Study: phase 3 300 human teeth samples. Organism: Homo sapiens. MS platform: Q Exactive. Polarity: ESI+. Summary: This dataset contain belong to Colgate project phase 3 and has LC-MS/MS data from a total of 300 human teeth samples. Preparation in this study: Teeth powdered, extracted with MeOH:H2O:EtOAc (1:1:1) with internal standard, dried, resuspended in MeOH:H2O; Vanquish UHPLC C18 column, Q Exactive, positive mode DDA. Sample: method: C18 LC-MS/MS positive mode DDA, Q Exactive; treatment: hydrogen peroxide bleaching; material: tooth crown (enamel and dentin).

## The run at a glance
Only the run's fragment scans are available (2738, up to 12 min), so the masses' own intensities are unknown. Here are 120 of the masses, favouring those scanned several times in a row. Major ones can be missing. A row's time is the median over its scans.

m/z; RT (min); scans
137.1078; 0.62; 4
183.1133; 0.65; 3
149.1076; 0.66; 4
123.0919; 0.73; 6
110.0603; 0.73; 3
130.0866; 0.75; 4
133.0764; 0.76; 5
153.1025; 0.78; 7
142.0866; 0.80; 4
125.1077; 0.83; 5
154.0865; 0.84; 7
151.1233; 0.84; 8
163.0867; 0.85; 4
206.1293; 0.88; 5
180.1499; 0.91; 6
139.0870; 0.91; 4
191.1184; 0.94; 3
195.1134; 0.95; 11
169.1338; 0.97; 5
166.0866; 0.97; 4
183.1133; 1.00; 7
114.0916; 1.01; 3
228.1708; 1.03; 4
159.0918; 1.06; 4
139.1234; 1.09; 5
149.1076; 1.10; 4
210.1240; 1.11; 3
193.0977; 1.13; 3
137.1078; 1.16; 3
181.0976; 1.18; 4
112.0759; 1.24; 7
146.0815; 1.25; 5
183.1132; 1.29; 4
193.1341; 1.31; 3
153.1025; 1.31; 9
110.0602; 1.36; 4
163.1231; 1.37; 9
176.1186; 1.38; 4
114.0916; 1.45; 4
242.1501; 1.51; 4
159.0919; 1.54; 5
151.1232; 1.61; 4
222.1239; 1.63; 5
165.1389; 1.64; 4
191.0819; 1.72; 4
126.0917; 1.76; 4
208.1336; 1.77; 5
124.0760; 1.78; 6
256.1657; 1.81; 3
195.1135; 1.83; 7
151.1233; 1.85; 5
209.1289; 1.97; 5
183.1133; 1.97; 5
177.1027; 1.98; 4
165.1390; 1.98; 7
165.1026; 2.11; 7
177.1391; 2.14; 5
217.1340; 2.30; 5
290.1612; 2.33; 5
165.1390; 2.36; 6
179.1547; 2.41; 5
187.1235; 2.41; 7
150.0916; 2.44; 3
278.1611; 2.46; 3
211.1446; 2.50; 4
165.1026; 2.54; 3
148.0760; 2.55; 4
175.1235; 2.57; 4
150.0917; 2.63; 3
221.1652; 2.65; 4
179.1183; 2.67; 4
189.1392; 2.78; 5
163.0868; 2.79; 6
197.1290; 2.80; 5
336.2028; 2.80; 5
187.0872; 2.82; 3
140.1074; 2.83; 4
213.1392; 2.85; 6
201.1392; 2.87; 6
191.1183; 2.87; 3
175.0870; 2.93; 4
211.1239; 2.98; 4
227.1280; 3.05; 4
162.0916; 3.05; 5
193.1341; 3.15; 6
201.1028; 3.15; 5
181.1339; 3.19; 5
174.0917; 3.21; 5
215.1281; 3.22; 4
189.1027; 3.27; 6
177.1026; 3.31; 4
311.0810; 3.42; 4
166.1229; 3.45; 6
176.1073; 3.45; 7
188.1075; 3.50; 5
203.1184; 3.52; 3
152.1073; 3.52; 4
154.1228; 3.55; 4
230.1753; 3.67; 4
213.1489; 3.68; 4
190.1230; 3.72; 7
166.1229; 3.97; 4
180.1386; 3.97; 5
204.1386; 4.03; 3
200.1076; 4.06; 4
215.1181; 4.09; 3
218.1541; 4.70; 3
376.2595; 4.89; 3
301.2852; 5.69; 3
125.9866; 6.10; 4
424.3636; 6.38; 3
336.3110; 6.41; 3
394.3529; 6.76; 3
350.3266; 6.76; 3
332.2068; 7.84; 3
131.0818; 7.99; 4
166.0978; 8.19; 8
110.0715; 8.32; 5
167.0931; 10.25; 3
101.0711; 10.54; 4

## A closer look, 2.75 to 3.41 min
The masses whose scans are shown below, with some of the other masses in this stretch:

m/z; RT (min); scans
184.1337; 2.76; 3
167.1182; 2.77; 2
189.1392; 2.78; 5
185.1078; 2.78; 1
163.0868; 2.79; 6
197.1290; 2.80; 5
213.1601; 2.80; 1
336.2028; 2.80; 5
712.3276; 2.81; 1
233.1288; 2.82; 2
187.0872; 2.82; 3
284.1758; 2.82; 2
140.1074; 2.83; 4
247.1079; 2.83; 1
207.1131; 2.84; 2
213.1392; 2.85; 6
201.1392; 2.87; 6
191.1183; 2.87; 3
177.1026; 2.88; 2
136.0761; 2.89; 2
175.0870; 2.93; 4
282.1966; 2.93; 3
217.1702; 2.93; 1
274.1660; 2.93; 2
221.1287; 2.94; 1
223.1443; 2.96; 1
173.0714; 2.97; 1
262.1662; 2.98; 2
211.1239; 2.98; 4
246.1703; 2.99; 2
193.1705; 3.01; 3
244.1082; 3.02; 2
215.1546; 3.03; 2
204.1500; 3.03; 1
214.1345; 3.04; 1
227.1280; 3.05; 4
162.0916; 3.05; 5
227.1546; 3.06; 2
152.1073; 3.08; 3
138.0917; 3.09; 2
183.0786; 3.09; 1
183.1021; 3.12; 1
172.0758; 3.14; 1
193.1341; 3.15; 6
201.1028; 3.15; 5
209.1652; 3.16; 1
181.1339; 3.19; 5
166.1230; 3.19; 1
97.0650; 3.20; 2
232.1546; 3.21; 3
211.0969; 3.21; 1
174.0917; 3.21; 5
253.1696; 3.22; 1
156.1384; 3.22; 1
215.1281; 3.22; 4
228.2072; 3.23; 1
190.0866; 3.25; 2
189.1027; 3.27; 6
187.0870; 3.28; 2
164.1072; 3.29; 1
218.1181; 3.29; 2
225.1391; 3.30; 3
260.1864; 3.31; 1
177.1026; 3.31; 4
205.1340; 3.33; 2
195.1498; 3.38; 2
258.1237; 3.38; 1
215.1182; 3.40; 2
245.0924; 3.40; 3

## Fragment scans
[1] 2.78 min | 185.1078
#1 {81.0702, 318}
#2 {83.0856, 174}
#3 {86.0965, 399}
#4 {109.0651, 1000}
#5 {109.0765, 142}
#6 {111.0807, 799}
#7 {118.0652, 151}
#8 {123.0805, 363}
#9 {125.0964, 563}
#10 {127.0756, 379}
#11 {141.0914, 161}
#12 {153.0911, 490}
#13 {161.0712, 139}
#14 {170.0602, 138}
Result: Small ions: 118.0652 C8H8N+, 83.0856 C6H11+, 81.0702 C6H9+. No confident formula. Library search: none.

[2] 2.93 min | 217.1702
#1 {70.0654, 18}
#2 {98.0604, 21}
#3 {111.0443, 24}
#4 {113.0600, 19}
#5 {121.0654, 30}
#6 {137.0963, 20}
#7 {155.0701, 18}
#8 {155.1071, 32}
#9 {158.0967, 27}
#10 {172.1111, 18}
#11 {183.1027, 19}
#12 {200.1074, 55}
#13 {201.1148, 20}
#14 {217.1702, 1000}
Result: Losses from the precursor: C3H9N to 158.0967. Best ion formula, uncertain: C14H21N2+. Another ion of the same compound would help confirm this.

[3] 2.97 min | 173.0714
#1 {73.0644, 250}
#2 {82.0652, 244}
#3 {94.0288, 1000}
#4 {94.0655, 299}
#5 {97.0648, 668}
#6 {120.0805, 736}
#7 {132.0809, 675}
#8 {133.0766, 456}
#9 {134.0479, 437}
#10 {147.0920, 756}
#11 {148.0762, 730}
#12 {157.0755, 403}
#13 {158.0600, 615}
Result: Small ions: 133.0766 C8H9N2+, 97.0648 C6H9O+, 94.0655 C6H8N+, 94.0288 C5H4NO+. No confident formula. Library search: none.

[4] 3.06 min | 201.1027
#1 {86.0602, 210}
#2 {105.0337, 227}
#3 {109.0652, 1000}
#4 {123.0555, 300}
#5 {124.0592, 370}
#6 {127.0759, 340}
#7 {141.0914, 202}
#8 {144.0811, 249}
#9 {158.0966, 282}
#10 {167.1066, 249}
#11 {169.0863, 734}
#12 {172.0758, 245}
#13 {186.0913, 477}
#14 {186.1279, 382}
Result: Losses from the precursor: HNCO to 158.0966, C6H6 to 123.0555. Likely formula C12H12N2O ([M+H]+, ion C12H13N2O+). This scan alone may not settle the call.

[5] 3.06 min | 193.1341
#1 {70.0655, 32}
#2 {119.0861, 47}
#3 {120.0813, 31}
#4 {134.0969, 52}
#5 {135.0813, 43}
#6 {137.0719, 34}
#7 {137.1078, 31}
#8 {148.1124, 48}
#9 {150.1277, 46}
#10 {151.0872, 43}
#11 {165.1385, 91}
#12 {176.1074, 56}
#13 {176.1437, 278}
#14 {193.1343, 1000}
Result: Losses from the precursor: NH3 to 176.1074, CO to 165.1385, HNCO to 150.1277, CH3NO to 148.1124. Composition C11H17N2O+; not identified further. This scan alone may not settle the call.

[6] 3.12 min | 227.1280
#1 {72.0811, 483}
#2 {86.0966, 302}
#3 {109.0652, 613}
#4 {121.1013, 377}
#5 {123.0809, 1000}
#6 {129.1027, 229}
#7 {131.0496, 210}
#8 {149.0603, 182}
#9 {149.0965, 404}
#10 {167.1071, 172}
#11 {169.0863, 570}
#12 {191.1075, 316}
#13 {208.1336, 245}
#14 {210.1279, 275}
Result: Losses from the precursor: 2 H2O to 191.1075, C2H4O2 to 167.1071. Small ions: 149.0965 C10H13O+, 123.0809 C8H11O+, 121.1013 C9H13+, 109.0652 C7H9O+, 72.0811 C4H10N+. No confident formula. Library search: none.

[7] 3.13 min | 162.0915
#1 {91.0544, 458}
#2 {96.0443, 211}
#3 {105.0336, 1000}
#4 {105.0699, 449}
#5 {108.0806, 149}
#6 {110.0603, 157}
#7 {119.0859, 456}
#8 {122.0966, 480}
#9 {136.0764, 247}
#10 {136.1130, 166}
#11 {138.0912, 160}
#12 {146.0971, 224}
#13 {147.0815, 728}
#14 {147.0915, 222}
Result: Losses from the precursor: HNCO to 119.0859. Likely formula C10H11NO ([M+H]+, ion C10H12NO+).

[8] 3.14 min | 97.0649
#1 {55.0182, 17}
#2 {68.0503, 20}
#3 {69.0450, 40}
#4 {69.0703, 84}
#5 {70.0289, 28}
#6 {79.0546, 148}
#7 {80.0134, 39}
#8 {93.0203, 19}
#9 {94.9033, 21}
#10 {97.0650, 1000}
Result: Losses from the precursor: H2O to 79.0546, CO to 69.0703, C3H6 to 55.0182. Likely formula C6H8O ([M+H]+, ion C6H9O+). This scan alone may not settle the call.
Ranked candidates for C6H8O [M+H]+:
2-cyclohexen-1-one, O=C1C=CCCC1, p=30%
3-methyl-2-cyclopenten-1-one, CC1=CC(=O)CC1, p=7%
cyclopentene-1-carbaldehyde, O=CC1=CCCC1, p=5%
CC1=CCCC1=O, p=5%
other, p=53%

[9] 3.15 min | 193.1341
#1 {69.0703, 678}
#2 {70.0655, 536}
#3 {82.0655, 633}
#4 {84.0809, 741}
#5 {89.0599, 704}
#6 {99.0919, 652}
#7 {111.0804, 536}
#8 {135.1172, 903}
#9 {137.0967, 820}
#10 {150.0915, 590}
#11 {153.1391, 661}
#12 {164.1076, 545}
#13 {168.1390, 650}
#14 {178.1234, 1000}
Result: Likely formula C11H16N2O ([M+H]+, ion C11H17N2O+). This scan alone may not settle the call.
Ranked candidates for C11H16N2O [M+H]+:
Pozanicline, Cc1ncccc1OCC1CCCN1, p=14%
other, p=86%

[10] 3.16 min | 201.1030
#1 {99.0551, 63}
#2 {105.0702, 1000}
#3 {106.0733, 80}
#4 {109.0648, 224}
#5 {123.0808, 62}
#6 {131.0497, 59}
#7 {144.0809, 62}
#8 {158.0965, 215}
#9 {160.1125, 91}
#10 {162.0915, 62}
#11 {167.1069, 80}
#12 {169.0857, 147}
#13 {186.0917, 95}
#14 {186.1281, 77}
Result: Losses from the precursor: HNCO to 158.0965. Best ion formula, uncertain: C12H13N2O+. This scan alone may not settle the call.

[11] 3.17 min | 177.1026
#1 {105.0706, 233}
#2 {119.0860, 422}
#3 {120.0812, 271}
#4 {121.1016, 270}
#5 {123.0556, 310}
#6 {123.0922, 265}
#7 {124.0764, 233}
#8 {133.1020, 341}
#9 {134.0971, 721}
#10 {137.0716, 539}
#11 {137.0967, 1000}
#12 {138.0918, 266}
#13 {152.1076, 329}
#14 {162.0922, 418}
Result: Losses from the precursor: HNCO to 134.0971. Best ion formula, uncertain: C10H13N2O+.

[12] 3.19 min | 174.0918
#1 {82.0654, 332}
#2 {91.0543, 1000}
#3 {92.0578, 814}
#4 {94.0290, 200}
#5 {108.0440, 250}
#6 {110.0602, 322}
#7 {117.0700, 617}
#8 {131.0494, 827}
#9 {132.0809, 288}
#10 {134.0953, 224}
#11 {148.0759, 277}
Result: Composition C11H12NO+; not identified further.

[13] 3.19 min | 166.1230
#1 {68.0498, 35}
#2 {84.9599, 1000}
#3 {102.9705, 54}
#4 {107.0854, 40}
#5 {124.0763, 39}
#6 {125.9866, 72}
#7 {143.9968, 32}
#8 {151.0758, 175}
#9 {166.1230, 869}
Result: Best ion formula, uncertain: C10H16NO+. Some main peaks are unassigned, so the spectrum may be mixed.

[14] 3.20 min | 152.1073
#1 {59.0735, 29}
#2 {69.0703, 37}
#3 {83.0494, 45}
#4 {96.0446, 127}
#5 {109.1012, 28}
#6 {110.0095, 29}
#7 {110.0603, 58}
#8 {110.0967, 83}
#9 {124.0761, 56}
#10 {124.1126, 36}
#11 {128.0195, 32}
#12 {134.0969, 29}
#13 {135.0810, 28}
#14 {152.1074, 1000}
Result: Composition C9H14NO+; not identified further.

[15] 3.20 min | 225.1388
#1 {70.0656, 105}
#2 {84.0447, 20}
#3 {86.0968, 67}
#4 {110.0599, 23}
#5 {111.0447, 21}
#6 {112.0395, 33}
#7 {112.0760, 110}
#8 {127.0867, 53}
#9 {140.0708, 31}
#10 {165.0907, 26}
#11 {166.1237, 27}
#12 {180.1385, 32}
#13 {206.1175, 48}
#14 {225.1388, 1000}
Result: Small ions: 86.0968 C5H12N+. No confident formula. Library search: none.

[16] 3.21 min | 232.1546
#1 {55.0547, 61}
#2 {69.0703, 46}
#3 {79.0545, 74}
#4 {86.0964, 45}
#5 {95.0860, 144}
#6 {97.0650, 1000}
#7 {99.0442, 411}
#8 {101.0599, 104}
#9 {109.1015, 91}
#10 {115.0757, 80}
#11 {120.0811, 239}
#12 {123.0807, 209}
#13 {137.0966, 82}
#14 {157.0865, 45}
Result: Composition C11H22NO4+; not identified further.

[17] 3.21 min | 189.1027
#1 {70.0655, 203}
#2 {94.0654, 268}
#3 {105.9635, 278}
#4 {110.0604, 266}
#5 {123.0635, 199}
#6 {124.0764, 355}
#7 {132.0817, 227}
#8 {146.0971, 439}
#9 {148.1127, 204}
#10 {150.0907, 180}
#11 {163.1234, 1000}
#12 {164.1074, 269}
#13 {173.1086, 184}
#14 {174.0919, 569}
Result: Losses from the precursor: HNCO to 146.0971. Composition C11H13N2O+; not identified further. This scan alone may not settle the call.

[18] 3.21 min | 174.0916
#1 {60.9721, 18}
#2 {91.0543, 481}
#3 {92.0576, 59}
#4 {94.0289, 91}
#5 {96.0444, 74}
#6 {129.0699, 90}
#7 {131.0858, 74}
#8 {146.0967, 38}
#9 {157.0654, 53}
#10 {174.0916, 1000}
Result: Composition C11H12NO+; not identified further.

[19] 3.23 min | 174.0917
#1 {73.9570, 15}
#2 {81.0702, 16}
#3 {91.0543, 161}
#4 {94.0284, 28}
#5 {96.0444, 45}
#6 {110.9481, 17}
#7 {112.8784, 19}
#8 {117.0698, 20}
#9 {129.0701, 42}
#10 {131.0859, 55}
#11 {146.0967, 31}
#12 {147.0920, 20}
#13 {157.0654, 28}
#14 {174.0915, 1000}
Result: Composition C11H12NO+; not identified further.

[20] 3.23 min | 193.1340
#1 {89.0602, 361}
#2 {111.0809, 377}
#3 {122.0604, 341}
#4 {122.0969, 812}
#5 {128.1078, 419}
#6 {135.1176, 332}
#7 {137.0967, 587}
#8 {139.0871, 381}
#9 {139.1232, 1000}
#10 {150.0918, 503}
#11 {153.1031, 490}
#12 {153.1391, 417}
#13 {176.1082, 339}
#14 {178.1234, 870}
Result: Best ion formula, uncertain: C11H17N2O+.

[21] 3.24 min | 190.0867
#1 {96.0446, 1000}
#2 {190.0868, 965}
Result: Composition C11H12NO2+; not identified further.

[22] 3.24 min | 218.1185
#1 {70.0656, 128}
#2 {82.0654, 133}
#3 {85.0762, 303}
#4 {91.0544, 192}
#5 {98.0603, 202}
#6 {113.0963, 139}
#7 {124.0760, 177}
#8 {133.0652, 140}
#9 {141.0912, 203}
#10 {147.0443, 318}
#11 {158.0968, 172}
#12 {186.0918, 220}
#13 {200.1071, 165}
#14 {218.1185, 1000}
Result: Losses from the precursor: H2O to 200.1071, CH4O to 186.0918, C2H4O2 to 158.0968. Likely formula C13H15NO2 ([M+H]+, ion C13H16NO2+).

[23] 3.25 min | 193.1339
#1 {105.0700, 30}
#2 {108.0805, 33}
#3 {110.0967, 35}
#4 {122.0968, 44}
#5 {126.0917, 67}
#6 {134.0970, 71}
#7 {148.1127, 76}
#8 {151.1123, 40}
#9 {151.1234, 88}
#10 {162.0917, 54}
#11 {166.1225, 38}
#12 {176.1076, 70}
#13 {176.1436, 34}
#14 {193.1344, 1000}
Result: Best ion formula, uncertain: C11H17N2O+.

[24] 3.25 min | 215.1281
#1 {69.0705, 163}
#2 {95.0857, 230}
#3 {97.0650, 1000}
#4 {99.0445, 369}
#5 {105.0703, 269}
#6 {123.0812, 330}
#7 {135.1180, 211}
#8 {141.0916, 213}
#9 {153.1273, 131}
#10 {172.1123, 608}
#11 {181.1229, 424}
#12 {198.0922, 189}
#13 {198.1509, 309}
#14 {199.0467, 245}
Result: Losses from the precursor: C6H10O4 to 69.0705. Small ions: 172.1123 C12H14N+, 123.0812 C8H11O+, 99.0445 C5H7O2+, 97.0650 C6H9O+, 95.0857 C7H11+. No confident formula. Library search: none.

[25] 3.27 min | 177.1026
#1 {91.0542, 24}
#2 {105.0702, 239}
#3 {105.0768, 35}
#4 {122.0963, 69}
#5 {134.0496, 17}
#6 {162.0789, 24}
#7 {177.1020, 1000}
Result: Composition C10H13N2O+; not identified further.

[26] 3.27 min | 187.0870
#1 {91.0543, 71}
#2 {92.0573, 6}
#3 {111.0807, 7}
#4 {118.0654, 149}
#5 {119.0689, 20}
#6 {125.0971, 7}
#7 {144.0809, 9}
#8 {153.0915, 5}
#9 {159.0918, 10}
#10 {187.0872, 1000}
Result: Best ion formula, uncertain: C11H11N2O+.

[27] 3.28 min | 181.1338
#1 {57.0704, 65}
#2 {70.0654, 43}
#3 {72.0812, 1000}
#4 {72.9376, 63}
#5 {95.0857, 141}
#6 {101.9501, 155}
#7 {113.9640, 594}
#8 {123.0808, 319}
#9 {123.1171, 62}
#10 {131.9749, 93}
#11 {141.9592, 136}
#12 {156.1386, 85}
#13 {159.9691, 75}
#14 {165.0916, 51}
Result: Likely formula C10H16N2O ([M+H]+, ion C10H17N2O+).

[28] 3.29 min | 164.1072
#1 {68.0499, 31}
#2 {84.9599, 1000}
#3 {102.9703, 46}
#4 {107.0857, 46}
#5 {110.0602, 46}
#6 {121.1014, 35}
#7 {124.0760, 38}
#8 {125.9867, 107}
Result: Best ion formula, uncertain: C10H14NO+. Possibly formed in the source. Some main peaks are unassigned, so the spectrum may be mixed.

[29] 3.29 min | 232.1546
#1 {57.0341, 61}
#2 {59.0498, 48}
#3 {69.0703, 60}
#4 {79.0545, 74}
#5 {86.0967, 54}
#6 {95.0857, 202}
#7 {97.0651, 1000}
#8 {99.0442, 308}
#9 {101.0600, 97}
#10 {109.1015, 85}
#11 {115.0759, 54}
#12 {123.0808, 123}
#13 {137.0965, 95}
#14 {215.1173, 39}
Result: Likely formula C11H18O4 ([M+NH4]+, ion C11H22NO4+).

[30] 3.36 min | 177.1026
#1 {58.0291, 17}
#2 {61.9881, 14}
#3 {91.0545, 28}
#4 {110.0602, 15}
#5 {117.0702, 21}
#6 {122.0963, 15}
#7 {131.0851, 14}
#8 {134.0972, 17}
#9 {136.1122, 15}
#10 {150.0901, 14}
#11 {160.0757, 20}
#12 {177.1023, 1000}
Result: Composition C10H13N2O+; not identified further.

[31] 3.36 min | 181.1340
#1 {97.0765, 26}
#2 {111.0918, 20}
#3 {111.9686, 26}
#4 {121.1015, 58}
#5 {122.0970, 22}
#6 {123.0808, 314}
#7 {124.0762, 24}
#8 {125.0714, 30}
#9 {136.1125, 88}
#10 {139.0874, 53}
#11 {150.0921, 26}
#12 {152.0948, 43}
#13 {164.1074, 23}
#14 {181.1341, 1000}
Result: Composition C10H17N2O+; not identified further.

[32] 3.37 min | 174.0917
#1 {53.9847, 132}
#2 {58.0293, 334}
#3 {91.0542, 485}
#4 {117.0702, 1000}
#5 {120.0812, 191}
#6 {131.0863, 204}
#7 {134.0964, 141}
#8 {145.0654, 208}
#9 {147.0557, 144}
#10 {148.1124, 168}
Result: Composition C11H12NO+; not identified further.

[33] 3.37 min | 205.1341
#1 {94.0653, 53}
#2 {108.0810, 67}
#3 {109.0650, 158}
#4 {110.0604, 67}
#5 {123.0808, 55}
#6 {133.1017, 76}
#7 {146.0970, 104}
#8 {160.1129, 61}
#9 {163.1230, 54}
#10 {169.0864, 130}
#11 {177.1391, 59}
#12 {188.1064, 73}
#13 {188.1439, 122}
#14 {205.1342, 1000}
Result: Composition C12H17N2O+; not identified further.

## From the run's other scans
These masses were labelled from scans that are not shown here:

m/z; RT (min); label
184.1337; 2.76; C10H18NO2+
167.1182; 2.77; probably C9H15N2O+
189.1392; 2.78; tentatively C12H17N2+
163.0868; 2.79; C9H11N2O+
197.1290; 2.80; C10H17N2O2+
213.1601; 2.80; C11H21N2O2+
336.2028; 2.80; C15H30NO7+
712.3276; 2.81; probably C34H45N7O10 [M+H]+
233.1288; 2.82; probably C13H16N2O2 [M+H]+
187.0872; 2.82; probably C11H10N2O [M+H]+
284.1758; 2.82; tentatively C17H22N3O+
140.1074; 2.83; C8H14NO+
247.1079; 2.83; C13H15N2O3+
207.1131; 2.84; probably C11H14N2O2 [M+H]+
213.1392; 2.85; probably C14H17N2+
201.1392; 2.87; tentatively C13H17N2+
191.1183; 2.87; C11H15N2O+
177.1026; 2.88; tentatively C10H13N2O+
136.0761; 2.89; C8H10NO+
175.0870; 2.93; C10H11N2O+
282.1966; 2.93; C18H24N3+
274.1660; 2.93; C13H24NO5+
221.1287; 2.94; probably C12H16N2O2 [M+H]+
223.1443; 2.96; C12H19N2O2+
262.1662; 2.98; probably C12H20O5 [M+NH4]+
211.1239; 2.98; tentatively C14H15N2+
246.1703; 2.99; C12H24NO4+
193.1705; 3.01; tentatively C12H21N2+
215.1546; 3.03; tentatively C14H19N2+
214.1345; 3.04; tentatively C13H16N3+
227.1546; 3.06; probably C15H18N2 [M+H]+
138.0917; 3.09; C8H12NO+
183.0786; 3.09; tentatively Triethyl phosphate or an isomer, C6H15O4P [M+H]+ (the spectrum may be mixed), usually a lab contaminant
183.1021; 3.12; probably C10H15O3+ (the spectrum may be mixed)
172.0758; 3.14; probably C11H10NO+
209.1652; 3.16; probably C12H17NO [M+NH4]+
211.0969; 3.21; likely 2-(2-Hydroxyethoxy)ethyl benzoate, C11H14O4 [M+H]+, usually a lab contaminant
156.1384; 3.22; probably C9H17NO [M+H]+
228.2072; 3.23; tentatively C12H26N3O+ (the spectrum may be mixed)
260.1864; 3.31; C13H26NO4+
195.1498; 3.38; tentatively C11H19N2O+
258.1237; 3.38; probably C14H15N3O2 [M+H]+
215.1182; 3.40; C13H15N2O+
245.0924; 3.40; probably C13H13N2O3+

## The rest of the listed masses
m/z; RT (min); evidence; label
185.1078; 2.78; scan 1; unknown
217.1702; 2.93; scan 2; tentatively C14H21N2+
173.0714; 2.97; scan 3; unknown
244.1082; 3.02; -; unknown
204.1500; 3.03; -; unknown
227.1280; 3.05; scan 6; unknown
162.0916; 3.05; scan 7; probably C10H11NO [M+H]+
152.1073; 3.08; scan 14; C9H14NO+
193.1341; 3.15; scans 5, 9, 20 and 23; probably C11H16N2O [M+H]+
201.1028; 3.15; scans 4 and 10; probably C12H12N2O [M+H]+
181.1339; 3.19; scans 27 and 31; probably C10H16N2O [M+H]+
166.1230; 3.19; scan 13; tentatively C10H16NO+ (the spectrum may be mixed)
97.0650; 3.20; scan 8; probably C6H8O [M+H]+
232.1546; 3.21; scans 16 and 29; probably C11H18O4 [M+NH4]+
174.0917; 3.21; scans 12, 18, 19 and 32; C11H12NO+
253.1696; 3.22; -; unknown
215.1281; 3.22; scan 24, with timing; probably [M+H]+ of the molecule that gives 232.1546 (C11H18O4)
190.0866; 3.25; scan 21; C11H12NO2+
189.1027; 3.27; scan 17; probably C11H13N2O+
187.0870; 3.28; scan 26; tentatively C11H11N2O+
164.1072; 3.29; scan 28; tentatively C10H14NO+ (the spectrum may be mixed)
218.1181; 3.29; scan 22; probably C13H15NO2 [M+H]+
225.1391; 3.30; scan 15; unknown
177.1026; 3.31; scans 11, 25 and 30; tentatively C10H13N2O+
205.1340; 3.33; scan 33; C12H17N2O+

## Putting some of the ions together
- At 3.21 min, 2 masses probably come from one molecule, C11H18O4: 232.1546 [M+NH4]+ and 215.1281 [M+H]+.